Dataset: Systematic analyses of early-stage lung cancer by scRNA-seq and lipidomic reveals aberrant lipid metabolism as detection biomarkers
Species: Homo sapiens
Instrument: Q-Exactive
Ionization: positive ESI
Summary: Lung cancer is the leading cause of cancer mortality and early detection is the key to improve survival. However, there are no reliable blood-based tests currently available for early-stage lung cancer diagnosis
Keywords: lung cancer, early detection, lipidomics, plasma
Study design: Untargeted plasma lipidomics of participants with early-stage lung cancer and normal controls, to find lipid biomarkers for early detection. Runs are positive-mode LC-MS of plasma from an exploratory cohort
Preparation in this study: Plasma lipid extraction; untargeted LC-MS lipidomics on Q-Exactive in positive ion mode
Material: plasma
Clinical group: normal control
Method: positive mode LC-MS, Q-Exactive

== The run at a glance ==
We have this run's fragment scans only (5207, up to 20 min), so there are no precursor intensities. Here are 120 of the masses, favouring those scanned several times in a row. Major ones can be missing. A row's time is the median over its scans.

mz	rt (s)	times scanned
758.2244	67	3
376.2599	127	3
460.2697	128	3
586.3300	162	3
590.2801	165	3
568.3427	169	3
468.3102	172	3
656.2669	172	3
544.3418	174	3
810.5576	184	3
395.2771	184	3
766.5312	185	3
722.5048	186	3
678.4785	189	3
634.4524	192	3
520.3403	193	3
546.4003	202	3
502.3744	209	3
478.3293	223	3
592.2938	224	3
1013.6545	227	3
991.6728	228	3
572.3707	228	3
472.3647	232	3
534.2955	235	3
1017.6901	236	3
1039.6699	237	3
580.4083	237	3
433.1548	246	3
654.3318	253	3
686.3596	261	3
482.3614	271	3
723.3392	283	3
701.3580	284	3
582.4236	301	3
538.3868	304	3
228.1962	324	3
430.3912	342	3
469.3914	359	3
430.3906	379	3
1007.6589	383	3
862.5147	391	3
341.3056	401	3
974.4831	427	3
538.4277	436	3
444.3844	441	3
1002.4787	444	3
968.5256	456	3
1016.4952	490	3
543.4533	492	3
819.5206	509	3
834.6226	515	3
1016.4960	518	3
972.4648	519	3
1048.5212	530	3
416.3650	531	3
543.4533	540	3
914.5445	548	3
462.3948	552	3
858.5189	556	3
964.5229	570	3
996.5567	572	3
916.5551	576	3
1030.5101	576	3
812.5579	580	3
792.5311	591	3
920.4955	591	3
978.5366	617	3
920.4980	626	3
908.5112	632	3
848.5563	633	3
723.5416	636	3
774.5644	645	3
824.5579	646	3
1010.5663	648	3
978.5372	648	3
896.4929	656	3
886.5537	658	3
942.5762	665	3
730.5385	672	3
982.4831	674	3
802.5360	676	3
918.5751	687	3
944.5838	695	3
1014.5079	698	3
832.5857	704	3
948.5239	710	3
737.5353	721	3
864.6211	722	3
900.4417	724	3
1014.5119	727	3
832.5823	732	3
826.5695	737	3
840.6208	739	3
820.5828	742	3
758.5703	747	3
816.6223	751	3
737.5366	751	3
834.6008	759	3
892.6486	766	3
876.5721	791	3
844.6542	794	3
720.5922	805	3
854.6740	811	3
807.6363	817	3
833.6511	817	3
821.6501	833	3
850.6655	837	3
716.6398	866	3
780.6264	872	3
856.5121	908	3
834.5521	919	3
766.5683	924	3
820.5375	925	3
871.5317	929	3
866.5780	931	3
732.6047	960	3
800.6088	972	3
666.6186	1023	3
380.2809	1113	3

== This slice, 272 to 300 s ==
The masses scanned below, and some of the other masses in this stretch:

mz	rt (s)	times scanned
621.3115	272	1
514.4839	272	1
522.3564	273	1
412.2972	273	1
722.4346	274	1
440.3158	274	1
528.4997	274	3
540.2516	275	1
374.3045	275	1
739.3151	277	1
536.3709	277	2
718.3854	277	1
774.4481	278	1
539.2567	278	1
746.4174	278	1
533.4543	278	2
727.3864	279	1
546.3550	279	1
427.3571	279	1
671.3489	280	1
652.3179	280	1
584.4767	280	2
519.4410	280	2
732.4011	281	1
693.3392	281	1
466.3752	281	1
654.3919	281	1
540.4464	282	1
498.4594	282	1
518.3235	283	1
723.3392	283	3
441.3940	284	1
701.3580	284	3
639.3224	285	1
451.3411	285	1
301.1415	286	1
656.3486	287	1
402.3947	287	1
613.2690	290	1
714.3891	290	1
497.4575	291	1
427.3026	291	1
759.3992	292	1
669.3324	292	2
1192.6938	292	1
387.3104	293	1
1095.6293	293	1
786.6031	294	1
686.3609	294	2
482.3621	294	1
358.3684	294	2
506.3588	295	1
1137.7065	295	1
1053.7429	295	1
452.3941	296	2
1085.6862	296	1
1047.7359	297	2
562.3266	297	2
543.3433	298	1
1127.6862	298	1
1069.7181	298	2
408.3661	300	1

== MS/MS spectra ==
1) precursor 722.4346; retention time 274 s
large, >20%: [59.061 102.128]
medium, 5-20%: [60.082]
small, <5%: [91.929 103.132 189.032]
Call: By mass alone: 102.128 C6H16N+, 60.082 C3H10N+, 59.061 C2H7N2+.

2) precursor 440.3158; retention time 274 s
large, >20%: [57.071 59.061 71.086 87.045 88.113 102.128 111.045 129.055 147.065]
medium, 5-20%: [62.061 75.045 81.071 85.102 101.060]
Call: Ion formula probably C21H47NO6P+. A better scan would help confirm this.
Peaks: m/z 57.071 C4H9+; m/z 71.086 C5H11+; m/z 75.045 C3H7O2+; m/z 81.071 C6H9+; m/z 85.102 C6H13+; m/z 87.045 C4H7O2+; m/z 101.060 C5H9O2+; m/z 111.045 C6H7O2+; m/z 129.055 C6H9O3+

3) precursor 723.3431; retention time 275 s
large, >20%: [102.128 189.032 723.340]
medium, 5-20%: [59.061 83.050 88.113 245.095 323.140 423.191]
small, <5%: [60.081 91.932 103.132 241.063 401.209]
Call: Ion formula probably C35H58NaO10P2+. Another ion of the same compound would help confirm this.

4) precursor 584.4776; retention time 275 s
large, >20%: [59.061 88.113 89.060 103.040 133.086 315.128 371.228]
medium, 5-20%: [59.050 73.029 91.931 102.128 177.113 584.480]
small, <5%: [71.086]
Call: By mass alone: 103.040 C4H7O3+, 102.128 C6H16N+, 89.060 C4H9O2+, 88.113 C5H14N+, 73.029 C3H5O2+, 59.061 C2H7N2+, 59.050 C3H7O+.

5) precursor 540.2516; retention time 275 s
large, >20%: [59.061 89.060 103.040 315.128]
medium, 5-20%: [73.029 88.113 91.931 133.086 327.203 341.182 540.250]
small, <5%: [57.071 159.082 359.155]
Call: Ion formula probably C25H44Cl2NO7+.
Peaks: m/z 73.029 C3H5O2+; m/z 103.040 C4H7O3+; m/z 315.128 C17H25Cl2O+; m/z 341.182 C20H31Cl2+ (loss of C5H13NO7); m/z 540.250 C25H44Cl2NO7+ precursor

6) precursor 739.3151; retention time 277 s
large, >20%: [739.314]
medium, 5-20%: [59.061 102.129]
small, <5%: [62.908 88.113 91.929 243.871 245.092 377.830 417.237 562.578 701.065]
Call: Ion formula probably C35H58KO10P2+. Another ion of the same compound would help confirm this.

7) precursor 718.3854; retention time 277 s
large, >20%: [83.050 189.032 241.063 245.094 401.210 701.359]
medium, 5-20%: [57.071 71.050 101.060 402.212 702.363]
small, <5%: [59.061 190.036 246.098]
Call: Ion C35H62NO10P2+, likely [M+NH4]+ of C35H58O10P2; structure open.
Peaks: m/z 57.071 C4H9+; m/z 71.050 C4H7O+; m/z 83.050 C5H7O+; m/z 101.060 C5H9O2+; m/z 189.032 C7H10O4P+; m/z 241.063 C11H14O4P+; m/z 245.094 C11H18O4P+; m/z 401.210 C20H34O6P+; m/z 701.359 C35H59O10P2+ (loss of NH3)
Ranked candidates for C35H58O10P2 [M+NH4]+: 13% COP(=O)(OCC(CO)(CO)COP(=O)(OC)Oc1ccc(C(C)(C)C)cc1C(C)(C)C)Oc1ccc(C(C)(C)C)cc1C(C)(C)C (in silico); 87% something else

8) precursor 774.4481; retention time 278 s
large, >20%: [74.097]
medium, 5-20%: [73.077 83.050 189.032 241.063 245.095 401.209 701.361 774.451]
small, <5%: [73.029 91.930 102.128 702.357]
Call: By mass alone: 74.097 C4H12N+, 73.077 C3H9N2+.

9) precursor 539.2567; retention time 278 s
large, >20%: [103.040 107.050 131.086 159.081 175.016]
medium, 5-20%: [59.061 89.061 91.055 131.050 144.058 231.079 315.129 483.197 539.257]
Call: By mass alone: 131.086 C10H11+, 103.040 C4H7O3+, 91.055 C7H7+, 89.061 C4H9O2+, 59.061 C2H7N2+. Ranked ion formulas (unconfirmed): C21H39N4O12+, score 0.09.

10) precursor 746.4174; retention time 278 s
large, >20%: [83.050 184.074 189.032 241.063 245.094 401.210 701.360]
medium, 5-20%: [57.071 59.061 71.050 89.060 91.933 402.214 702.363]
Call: Losses from the precursor: C2H7N to 701.360. By mass alone: 89.060 C4H9O2+, 59.061 C2H7N2+, 57.071 C4H9+.

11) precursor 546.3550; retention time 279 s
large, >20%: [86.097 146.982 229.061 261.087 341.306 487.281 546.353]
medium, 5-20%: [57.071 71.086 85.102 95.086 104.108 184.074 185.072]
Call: Likely the lipid LPC 18:0 (C26H54NO7P, [M+Na]+).
Peaks: m/z 57.071 C4H9+; m/z 71.086 C5H11+; m/z 85.102 C6H13+; m/z 86.097 C5H12N+; m/z 95.086 C7H11+; m/z 104.108 C5H14NO+; m/z 146.982 C2H5NaO4P+; m/z 229.061 C8H15NaO4P+; m/z 261.087 C9H19NaO5P+; m/z 341.306 C21H41O3+; m/z 487.281 C23H45NaO7P+ (loss of C3H9N); m/z 546.353 C26H54NNaO7P+ precursor

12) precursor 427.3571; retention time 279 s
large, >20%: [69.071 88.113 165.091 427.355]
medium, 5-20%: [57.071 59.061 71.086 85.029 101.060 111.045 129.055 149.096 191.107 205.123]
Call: Ion C29H47O2+, likely [M+H]+ of C29H46O2; structure open. Likely class: Prenol lipids. A better scan would help confirm this.
Peaks: m/z 57.071 C4H9+; m/z 69.071 C5H9+; m/z 71.086 C5H11+; m/z 85.029 C4H5O2+; m/z 101.060 C5H9O2+; m/z 111.045 C6H7O2+; m/z 149.096 C10H13O+; m/z 165.091 C10H13O2+; m/z 191.107 C12H15O2+; m/z 205.123 C13H17O2+; m/z 427.355 C29H47O2+ precursor
Ranked candidates for C29H46O2 [M+H]+: 44% CC(C)=CCCC(C)=CCCC(C)CCCC1(C)CCc2c(C)c(O)c(C)c(C)c2O1; 56% something else

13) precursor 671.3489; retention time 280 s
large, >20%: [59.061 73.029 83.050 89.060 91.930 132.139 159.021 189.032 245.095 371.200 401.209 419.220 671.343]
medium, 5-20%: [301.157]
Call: By mass alone: 132.139 C7H18NO+, 89.060 C4H9O2+, 73.029 C3H5O2+, 59.061 C2H7N2+. Ranked ion formulas (unconfirmed): C41H48N2NaO5+, score 0.10.

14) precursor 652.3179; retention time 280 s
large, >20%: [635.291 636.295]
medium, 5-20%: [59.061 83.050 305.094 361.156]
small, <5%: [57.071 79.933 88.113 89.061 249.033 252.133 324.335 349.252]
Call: Losses from the precursor: NH3 to 635.291. By mass alone: 59.061 C2H7N2+.

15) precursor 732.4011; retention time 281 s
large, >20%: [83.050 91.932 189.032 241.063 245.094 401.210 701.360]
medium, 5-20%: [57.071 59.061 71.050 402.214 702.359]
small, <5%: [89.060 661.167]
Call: Losses from the precursor: CH5N to 701.360. By mass alone: 59.061 C2H7N2+, 57.071 C4H9+.

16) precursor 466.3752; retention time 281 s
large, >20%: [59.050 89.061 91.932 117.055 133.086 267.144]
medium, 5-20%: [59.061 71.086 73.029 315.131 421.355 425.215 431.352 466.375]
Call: [M+NH4]+ of C24H48O7; a weak lead is CCCCCCCCCCCCCOCCOCCOCCOCCOCC(=O)OC or something close to it. Likely class: Carboxylic acids and derivatives.
Peaks: m/z 59.050 C3H7O+; m/z 71.086 C5H11+; m/z 73.029 C3H5O2+; m/z 117.055 C5H9O3+; m/z 267.144 C11H23O7+ (loss of C13H29N); m/z 421.355 C23H49O6+ (loss of CH3NO); m/z 466.375 C24H52NO7+ precursor

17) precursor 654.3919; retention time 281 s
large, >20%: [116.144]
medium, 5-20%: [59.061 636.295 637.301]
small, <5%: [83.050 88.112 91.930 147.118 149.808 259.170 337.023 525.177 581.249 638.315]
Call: By mass alone: 116.144 C7H18N+, 59.061 C2H7N2+.

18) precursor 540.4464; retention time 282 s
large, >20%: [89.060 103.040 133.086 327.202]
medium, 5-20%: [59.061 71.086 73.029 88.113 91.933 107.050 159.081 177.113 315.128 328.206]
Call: [M+NH4]+ of C28H58O8; a weak lead is CCCCCCCCCCCCCCOCCOCCOCCOCCOCCOCCOCCO or something close to it. Likely class: Organooxygen compounds.
Peaks: m/z 71.086 C5H11+; m/z 73.029 C3H5O2+; m/z 103.040 C4H7O3+; m/z 107.050 C7H7O+; m/z 159.081 C11H11O+; m/z 327.202 C14H31O8+

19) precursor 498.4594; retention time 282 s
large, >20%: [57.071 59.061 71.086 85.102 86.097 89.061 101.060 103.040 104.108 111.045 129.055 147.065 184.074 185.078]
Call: By mass alone: 104.108 C5H14NO+, 103.040 C4H7O3+, 89.061 C4H9O2+, 86.097 C5H12N+, 85.102 C6H13+, 71.086 C5H11+, 59.061 C2H7N2+, 57.071 C4H9+.

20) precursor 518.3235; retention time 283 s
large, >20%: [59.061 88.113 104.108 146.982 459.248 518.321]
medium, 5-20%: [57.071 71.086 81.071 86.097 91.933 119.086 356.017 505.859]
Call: A weak lead: LPC 16:0, C24H50NO7P, [M+Na]+.
Peaks: m/z 57.071 C4H9+; m/z 71.086 C5H11+; m/z 81.071 C6H9+; m/z 86.097 C5H12N+; m/z 88.113 C5H14N+; m/z 104.108 C5H14NO+; m/z 119.086 C9H11+; m/z 146.982 C2H5NaO4P+; m/z 459.248 C21H41NaO7P+ (loss of C3H9N); m/z 518.321 C24H50NNaO7P+ precursor

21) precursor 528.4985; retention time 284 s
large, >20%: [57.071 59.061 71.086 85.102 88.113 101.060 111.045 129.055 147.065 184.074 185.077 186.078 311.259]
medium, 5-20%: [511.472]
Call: Losses from the precursor: NH3 to 511.472. Ranked ion formulas (unconfirmed): C32H66NO4+, score 0.88. If C32H66NO4+: peaks explained: 511.472 C32H63O4+, 147.065 C6H11O4+, 129.055 C6H9O3+, 111.045 C6H7O2+, 101.060 C5H9O2+, 85.102 C6H13+, 71.086 C5H11+, 57.071 C4H9+.

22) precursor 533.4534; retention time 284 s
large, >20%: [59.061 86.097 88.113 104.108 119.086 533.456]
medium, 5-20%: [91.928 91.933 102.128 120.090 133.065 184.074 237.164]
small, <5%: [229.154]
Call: By mass alone: 104.108 C5H14NO+, 102.128 C6H16N+, 88.113 C5H14N+, 86.097 C5H12N+, 59.061 C2H7N2+. Ranked ion formulas (unconfirmed): C29H61N2O6+, score 0.12.

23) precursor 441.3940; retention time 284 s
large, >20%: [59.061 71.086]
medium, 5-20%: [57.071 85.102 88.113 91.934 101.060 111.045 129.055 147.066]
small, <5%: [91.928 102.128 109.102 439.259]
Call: Ion C27H53O4+, likely [M+H]+ of C27H52O4; structure open. Some main peaks are unassigned, so the spectrum may be mixed.

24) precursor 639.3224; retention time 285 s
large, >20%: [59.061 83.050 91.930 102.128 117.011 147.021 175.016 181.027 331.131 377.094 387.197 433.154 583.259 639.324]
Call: By mass alone: 102.128 C6H16N+, 59.061 C2H7N2+.

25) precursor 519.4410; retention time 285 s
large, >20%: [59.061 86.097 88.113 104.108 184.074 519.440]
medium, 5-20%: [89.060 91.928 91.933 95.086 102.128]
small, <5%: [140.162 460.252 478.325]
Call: By mass alone: 104.108 C5H14NO+, 102.128 C6H16N+, 95.086 C7H11+, 89.060 C4H9O2+, 88.113 C5H14N+, 86.097 C5H12N+, 59.061 C2H7N2+.

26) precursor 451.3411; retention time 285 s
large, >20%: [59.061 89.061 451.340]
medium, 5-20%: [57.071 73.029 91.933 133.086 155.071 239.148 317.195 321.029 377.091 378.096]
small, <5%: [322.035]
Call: By mass alone: 89.061 C4H9O2+, 73.029 C3H5O2+, 59.061 C2H7N2+, 57.071 C4H9+.

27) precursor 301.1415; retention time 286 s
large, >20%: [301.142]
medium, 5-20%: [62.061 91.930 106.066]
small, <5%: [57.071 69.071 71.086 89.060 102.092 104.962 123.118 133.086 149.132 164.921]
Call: Ion formula probably C13H21N2O6+. The call may need more than this one scan.
Peaks: m/z 57.071 C4H9+; m/z 62.061 C2H8NO+; m/z 69.071 C5H9+; m/z 71.086 C5H11+; m/z 89.060 C4H9O2+; m/z 102.092 C5H12NO+ (loss of C8H9NO5); m/z 106.066 C7H8N+ (loss of C6H13NO6); m/z 123.118 C9H15+ (loss of C4H6N2O6); m/z 133.086 C6H13O3+ (loss of C7H8N2O3); m/z 149.132 C11H17+ (loss of C2H4N2O6); m/z 301.142 C13H21N2O6+ precursor

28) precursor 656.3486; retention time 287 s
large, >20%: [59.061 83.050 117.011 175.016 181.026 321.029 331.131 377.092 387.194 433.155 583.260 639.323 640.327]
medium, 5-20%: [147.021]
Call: Losses from the precursor: NH3 to 639.323. By mass alone: 59.061 C2H7N2+.

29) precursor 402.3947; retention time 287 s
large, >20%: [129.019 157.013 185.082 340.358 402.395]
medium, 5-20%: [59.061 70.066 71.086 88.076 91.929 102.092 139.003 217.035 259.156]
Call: By mass alone: 88.076 C4H10NO+, 71.086 C5H11+, 70.066 C4H8N+, 59.061 C2H7N2+.

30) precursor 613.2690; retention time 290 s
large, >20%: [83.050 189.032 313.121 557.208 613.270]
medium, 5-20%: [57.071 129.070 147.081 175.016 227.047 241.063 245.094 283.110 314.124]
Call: Losses from the precursor: C4H8 to 557.208. By mass alone: 57.071 C4H9+.

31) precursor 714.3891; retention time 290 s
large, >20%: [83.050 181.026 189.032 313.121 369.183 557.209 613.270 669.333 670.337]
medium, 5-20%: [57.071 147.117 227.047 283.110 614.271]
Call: Losses from the precursor: C2H7N to 669.333. By mass alone: 57.071 C4H9+.

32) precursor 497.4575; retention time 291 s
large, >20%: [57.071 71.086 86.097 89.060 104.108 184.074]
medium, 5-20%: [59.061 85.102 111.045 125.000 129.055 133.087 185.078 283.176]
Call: By mass alone: 104.108 C5H14NO+, 89.060 C4H9O2+, 86.097 C5H12N+, 85.102 C6H13+, 71.086 C5H11+, 59.061 C2H7N2+, 57.071 C4H9+.

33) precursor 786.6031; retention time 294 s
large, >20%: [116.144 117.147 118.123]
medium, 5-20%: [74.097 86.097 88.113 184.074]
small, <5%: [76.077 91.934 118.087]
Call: Ion formula C44H85NO8P+; adduct and structure open. Likely class: Glycerophospholipids. A better scan would help confirm this.
Peaks: m/z 74.097 C4H12N+; m/z 86.097 C5H12N+; m/z 88.113 C5H14N+; m/z 116.144 C7H18N+; m/z 118.087 C5H12NO2+; m/z 118.123 C6H16NO+

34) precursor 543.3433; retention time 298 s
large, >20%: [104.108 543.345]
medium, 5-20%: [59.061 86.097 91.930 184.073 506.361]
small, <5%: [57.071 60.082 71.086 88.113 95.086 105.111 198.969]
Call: By mass alone: 104.108 C5H14NO+, 86.097 C5H12N+, 59.061 C2H7N2+.

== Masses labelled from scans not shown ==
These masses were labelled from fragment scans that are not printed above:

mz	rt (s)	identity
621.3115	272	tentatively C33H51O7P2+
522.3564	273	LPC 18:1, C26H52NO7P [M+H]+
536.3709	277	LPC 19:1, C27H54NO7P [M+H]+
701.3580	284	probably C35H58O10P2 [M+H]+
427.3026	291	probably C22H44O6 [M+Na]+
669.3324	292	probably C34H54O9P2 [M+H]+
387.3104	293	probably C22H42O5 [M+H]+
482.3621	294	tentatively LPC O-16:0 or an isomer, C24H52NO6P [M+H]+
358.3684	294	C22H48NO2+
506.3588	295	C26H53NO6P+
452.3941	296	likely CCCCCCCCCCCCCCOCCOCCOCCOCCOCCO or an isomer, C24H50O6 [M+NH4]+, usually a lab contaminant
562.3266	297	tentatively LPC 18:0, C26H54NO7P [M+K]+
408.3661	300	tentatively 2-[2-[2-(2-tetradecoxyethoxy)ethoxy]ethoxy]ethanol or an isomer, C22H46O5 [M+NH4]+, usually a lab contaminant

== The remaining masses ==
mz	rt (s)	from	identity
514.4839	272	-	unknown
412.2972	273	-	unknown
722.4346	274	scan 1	unknown
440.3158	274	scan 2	tentatively C21H47NO6P+
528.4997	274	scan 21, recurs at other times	unknown (perhaps background, or a peak's tail)
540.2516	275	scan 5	tentatively C25H44Cl2NO7+
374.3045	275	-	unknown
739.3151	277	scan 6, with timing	probably [M+K]+ of the molecule that gives 718.3854 (C35H58O10P2)
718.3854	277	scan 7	probably C35H58O10P2 [M+NH4]+
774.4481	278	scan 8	unknown
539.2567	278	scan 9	unknown
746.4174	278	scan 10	unknown
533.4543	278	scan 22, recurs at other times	unknown (perhaps background, or a peak's tail)
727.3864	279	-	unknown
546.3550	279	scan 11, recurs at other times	likely LPC 18:0, C26H54NO7P [M+Na]+ (perhaps background, or a peak's tail)
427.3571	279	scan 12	probably C29H46O2 [M+H]+
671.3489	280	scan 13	unknown
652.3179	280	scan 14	unknown
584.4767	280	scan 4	unknown
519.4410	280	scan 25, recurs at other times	unknown (perhaps background, or a peak's tail)
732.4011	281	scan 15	unknown
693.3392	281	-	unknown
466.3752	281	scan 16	tentatively CCCCCCCCCCCCCOCCOCCOCCOCCOCC(=O)OC or an isomer, C24H48O7 [M+NH4]+, usually a lab contaminant
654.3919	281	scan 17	unknown
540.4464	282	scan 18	tentatively CCCCCCCCCCCCCCOCCOCCOCCOCCOCCOCCOCCO or an isomer, C28H58O8 [M+NH4]+, usually a lab contaminant
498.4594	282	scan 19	unknown
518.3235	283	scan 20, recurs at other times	tentatively LPC 16:0, C24H50NO7P [M+Na]+ (perhaps background, or a peak's tail)
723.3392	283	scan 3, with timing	probably [M+Na]+ of the molecule that gives 701.3580 (C35H58O10P2)
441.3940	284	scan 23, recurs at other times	probably C27H52O4 [M+H]+ (the spectrum may be mixed) (perhaps background, or a peak's tail)
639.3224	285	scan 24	unknown
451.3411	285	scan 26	unknown
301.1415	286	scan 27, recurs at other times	tentatively C13H21N2O6+ (perhaps background, or a peak's tail)
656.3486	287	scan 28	unknown
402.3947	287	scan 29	unknown
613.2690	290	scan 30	unknown
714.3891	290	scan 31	unknown
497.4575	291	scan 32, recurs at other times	unknown (perhaps background, or a peak's tail)
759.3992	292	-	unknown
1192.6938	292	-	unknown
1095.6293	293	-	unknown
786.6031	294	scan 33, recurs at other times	probably C44H85NO8P+ (perhaps background, or a peak's tail)
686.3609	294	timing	probably [M+NH4]+ of the molecule that gives 669.3324 (C34H54O9P2)
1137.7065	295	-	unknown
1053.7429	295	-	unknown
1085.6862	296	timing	probably [2M+K]+ of the molecule that gives 562.3266 (tentatively LPC 18:0)
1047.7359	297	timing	probably [2M+H]+ of the molecule that gives 562.3266 (tentatively LPC 18:0)
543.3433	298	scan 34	unknown
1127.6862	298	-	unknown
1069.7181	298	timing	probably [2M+Na]+ of the molecule that gives 562.3266 (tentatively LPC 18:0)

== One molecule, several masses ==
- At 277 s, 2 masses probably come from one molecule, C35H58O10P2: 718.3854 [M+NH4]+ and 739.3151 [M+K]+.
- At 284 s, 2 masses probably come from one molecule, C35H58O10P2: 701.3580 [M+H]+ and 723.3392 [M+Na]+.
- At 292 s, 2 masses probably come from one molecule, C34H54O9P2: 669.3324 [M+H]+ and 686.3609 [M+NH4]+.
- At 297 s, 4 masses probably come from one molecule, tentatively LPC 18:0 (C26H54NO7P): 562.3266 [M+K]+, 1047.7359 [2M+H]+, 1069.7181 [2M+Na]+ and 1085.6862 [2M+K]+.